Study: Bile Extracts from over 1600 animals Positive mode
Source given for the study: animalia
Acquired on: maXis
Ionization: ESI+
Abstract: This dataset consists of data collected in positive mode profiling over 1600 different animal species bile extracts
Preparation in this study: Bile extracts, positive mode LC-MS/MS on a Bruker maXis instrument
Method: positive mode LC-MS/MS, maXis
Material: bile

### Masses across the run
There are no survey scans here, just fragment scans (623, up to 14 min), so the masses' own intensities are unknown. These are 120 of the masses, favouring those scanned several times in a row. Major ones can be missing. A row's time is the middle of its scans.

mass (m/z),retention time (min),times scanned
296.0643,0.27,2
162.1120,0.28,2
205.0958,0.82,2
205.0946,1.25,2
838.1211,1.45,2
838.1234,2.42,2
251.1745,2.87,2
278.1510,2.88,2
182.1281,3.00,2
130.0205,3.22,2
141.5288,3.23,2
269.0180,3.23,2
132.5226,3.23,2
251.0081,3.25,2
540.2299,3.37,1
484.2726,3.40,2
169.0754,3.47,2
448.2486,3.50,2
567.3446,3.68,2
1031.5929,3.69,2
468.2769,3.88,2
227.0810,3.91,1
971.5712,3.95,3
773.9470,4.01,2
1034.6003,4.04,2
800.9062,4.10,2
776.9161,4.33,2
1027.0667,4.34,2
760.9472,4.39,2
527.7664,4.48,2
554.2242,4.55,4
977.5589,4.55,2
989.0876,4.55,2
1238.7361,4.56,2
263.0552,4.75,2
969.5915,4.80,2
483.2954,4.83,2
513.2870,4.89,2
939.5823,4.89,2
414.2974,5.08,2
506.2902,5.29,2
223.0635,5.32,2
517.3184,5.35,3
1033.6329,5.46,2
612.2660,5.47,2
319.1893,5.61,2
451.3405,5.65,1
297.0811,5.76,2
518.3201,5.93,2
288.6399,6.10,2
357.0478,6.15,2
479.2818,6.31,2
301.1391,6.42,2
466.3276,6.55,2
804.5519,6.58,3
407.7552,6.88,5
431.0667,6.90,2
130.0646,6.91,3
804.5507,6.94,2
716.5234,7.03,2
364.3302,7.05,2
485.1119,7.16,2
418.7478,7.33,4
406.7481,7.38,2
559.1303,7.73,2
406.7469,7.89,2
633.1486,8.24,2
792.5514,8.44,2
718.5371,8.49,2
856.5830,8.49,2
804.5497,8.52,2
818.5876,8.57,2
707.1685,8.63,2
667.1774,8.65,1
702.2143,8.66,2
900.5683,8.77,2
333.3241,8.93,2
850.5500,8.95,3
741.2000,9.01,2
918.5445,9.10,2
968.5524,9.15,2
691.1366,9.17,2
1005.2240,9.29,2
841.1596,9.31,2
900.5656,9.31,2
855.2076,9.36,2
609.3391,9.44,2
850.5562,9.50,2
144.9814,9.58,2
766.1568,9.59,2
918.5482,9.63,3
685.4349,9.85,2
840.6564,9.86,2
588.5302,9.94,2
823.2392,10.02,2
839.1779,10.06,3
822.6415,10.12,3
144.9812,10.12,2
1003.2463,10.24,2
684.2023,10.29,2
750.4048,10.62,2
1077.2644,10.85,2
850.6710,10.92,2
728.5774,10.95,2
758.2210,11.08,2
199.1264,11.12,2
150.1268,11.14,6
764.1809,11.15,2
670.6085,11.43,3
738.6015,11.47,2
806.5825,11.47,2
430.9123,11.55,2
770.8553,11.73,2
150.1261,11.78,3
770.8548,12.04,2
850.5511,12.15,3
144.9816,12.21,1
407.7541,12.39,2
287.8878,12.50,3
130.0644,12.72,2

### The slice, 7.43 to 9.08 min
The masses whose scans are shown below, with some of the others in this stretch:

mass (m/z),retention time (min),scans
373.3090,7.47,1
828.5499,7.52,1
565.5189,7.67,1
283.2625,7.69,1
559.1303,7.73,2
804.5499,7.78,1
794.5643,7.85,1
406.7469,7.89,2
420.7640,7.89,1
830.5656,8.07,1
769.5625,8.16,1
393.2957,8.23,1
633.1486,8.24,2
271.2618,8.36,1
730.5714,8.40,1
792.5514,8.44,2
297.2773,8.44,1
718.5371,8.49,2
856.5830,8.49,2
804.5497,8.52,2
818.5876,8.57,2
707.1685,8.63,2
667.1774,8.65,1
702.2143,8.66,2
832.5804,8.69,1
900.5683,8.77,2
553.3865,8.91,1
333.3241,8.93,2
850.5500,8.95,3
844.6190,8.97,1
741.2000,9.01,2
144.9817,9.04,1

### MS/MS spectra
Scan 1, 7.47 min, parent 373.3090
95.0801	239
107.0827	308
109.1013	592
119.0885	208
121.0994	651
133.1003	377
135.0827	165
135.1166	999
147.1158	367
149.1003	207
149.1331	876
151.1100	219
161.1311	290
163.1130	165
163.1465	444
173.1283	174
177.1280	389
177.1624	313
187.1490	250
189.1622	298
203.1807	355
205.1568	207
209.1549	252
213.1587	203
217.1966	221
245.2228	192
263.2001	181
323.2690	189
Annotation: Composition C25H41O2+; not identified further. This scan alone may not settle the call.

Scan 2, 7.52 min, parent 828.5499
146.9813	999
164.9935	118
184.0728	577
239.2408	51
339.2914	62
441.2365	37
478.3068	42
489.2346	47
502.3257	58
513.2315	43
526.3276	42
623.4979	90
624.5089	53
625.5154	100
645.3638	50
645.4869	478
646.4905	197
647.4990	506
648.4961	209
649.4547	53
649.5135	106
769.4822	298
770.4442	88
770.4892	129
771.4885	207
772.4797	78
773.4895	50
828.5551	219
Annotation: Likely formula C46H80NO8P ([M+Na]+, ion C46H80NNaO8P+). Likely class: Glycerophospholipids.
Peaks: 828.5551 = C46H80NNaO8P+ (precursor) | 771.4885 = C43H73NaO8P+ loss of C3H7N | 146.9813 = C2H5NaO4P+

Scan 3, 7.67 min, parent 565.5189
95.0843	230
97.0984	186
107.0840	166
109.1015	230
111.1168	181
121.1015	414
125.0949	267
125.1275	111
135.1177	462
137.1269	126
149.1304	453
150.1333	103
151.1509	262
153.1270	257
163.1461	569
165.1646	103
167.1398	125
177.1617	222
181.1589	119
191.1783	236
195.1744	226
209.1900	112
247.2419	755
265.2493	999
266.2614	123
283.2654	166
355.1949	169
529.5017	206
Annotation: Composition C36H69O4+; not identified further. This scan alone may not settle the call.

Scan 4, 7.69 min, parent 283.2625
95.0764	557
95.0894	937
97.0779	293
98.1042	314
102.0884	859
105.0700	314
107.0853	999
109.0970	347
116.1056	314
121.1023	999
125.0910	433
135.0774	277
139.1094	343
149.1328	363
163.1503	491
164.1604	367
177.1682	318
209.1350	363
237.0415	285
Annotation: Composition C18H35O2+; not identified further. Some main peaks are unassigned, so the spectrum may be mixed.

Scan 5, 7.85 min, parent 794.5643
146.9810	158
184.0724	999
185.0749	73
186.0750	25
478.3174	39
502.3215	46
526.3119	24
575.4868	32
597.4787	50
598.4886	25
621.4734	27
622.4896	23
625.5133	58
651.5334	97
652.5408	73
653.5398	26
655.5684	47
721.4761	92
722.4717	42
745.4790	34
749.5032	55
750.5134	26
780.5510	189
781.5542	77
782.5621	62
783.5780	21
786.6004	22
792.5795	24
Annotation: Likely formula C45H80NO8P ([M+H]+, ion C45H81NO8P+). Likely class: Glycerophospholipids.
Peaks: 780.5510 = C44H79NO8P+ loss of CH2 | 722.4717 = C40H69NO8P+ loss of C5H12 | 721.4761 = C41H70O8P+ loss of C4H11N | 652.5408 = C39H75NO4P+ | 625.5133 = C34H74O7P+ | 184.0724 = C5H15NO4P+

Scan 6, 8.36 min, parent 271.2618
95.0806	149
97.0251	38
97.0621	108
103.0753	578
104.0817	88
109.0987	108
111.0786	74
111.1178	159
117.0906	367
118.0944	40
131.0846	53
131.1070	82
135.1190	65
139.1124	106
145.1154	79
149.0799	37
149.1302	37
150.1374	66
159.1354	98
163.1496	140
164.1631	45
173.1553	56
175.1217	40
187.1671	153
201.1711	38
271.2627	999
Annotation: Composition C17H35O2+; not identified further. This scan alone may not settle the call.

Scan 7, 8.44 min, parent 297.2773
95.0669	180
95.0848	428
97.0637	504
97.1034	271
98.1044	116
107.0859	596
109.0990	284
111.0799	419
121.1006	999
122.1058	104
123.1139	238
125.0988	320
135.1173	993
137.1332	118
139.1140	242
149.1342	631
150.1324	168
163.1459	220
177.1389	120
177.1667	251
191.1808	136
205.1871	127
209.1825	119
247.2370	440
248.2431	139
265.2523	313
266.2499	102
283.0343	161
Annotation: Best ion formula, uncertain: C19H37O2+. This scan alone may not settle the call.

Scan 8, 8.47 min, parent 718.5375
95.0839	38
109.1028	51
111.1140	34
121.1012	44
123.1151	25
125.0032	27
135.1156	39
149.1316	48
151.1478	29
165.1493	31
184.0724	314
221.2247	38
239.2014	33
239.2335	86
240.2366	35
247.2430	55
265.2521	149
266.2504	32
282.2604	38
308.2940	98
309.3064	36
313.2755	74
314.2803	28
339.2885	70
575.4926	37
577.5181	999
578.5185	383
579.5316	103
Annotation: Composition C39H77NO8P+; not identified further. Likely class: Glycerophospholipids.
Peaks: 579.5316 = C37H71O4+ | 577.5181 = C37H69O4+ | 339.2885 = C21H39O3+ | 308.2940 = C20H38NO+ | 265.2521 = C18H33O+ | 184.0724 = C5H15NO4P+ | 149.1316 = C11H17+ | 121.1012 = C9H13+

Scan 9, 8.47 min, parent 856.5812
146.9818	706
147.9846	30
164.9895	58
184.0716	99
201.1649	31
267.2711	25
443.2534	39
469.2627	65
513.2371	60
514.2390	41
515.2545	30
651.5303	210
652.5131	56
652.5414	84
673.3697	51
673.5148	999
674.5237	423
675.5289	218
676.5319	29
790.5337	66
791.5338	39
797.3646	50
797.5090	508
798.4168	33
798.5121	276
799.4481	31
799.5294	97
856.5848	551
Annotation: A weak lead: PC 40:6, C48H84NO8P, [M+Na]+.
Peaks: 856.5848 = C48H84NNaO8P+ (precursor) | 798.5121 = C45H76NaO8P+• | 797.5090 = C45H75NaO8P+ loss of C3H9N | 513.2371 = C27H39NaO6P+ | 146.9818 = C2H5NaO4P+

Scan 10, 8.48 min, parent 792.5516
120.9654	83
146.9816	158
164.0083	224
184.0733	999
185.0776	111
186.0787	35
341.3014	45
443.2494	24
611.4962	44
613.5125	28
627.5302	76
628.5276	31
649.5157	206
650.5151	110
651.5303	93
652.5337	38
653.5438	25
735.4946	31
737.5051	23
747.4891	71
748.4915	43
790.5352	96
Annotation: Composition C45H79NO8P+; not identified further.
Peaks: 748.4915 = C42H71NO8P+ loss of C3H8 | 650.5151 = C42H68NO4+ | 627.5302 = C41H71O4+ | 184.0733 = C5H15NO4P+

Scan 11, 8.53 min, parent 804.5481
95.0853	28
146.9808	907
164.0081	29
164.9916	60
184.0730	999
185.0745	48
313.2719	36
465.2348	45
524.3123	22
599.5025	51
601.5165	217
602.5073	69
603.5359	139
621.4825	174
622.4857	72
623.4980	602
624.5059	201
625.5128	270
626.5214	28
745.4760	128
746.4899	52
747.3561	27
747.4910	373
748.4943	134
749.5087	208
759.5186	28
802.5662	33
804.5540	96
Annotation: Best ion formula, uncertain: C46H79NO8P+. This scan alone may not settle the call.
Peaks: 804.5540 = C46H79NO8P+ (precursor) | 749.5087 = C43H74O8P+ loss of C3H5N | 747.4910 = C43H72O8P+ loss of C3H7N | 745.4760 = C43H70O8P+ loss of C3H9N | 623.4980 = C34H72O7P+ | 621.4825 = C34H70O7P+ | 601.5165 = C39H69O4+ | 599.5025 = C39H67O4+ | 184.0730 = C5H15NO4P+

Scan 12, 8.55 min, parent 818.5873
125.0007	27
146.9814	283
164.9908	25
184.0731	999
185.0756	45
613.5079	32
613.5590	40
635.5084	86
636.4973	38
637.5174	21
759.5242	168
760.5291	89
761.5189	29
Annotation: A weak lead: PC 36:2;O2, C44H84NO10P, [M+H]+. The call may need more than this one scan.
Peaks: 184.0731 = C5H15NO4P+

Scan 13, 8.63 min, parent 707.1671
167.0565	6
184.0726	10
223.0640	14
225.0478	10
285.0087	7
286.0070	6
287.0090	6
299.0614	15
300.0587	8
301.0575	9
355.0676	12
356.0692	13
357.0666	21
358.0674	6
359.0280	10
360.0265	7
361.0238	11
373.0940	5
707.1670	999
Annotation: Likely siloxane background ion. This scan alone may not settle the call.

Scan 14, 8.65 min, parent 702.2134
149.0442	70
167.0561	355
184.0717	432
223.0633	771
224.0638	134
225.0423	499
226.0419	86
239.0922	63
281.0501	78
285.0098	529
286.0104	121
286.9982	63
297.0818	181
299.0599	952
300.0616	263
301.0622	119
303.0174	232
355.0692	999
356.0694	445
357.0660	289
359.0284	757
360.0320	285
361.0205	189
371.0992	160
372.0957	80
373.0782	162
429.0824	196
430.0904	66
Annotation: Likely siloxane background ion.

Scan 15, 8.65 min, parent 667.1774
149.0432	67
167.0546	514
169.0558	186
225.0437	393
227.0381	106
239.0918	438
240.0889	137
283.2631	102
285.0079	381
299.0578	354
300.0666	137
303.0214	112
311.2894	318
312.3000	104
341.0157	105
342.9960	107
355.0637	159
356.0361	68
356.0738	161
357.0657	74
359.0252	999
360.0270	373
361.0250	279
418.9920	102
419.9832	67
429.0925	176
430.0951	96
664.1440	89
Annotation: Likely siloxane background ion. This scan alone may not settle the call.

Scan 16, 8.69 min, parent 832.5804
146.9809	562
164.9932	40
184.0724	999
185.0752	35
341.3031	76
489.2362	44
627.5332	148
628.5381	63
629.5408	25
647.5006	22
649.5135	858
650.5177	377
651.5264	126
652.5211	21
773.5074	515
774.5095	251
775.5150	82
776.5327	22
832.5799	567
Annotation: Best ion formula, uncertain: C46H84NNaO8P+.
Peaks: 832.5799 = C46H84NNaO8P+ (precursor) | 773.5074 = C43H75NaO8P+ loss of C3H9N | 489.2362 = C25H39NaO6P+ | 341.3031 = C21H41O3+ | 146.9809 = C2H5NaO4P+

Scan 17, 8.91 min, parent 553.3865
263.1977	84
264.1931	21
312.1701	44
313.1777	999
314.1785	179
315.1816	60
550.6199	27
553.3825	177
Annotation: Composition C30H58NaO5S+; not identified further. This ion alone may not settle the call.

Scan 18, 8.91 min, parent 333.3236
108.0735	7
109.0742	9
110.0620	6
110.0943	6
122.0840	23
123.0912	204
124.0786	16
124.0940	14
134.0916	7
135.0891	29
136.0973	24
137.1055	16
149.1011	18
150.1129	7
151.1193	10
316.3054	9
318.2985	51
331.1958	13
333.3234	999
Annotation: Composition C22H41N2+; not identified further. This scan alone may not settle the call.
Peaks: 333.3234 = C22H41N2+ (precursor) | 123.0912 = C7H11N2+ | 122.0840 = C7H10N2+•

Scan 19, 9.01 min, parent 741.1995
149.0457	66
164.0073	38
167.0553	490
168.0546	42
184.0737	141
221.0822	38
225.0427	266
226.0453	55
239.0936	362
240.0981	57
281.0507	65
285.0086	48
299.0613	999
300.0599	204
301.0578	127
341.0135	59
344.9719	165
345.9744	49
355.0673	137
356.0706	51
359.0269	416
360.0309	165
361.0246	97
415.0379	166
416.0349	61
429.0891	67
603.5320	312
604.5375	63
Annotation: Likely siloxane background ion.

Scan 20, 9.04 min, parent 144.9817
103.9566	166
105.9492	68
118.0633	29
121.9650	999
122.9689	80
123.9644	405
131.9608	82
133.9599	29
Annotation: Likely inorganic or metal-containing ion.

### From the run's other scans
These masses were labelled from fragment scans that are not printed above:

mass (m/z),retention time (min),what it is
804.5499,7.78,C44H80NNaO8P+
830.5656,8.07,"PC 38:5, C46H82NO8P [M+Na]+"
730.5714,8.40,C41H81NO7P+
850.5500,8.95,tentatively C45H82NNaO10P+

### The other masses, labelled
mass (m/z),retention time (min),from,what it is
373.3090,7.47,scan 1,probably C25H41O2+
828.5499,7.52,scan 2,probably C46H80NO8P [M+Na]+
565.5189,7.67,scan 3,probably C36H69O4+
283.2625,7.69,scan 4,probably C18H35O2+ (the spectrum may be mixed)
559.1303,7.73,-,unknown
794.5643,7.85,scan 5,probably C45H80NO8P [M+H]+
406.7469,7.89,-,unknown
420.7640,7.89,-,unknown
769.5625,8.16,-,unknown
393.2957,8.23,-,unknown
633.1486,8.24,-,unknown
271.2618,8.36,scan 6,probably C17H35O2+
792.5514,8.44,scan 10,C45H79NO8P+
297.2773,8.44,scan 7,tentatively C19H37O2+
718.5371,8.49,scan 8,C39H77NO8P+
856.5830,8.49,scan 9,"tentatively PC 40:6, C48H84NO8P [M+Na]+"
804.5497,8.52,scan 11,tentatively C46H79NO8P+
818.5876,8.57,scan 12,"tentatively PC 36:2;O2, C44H84NO10P [M+H]+"
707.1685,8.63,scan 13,probably a siloxane background ion
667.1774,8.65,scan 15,probably a siloxane background ion
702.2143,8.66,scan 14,probably a siloxane background ion
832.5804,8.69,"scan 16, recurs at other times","tentatively C46H84NNaO8P+ (perhaps background, or a peak's tail)"
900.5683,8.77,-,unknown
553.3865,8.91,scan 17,probably C30H58NaO5S+
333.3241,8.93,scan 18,probably C22H41N2+
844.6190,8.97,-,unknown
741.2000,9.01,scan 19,probably a siloxane background ion
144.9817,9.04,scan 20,probably an inorganic or metal-containing ion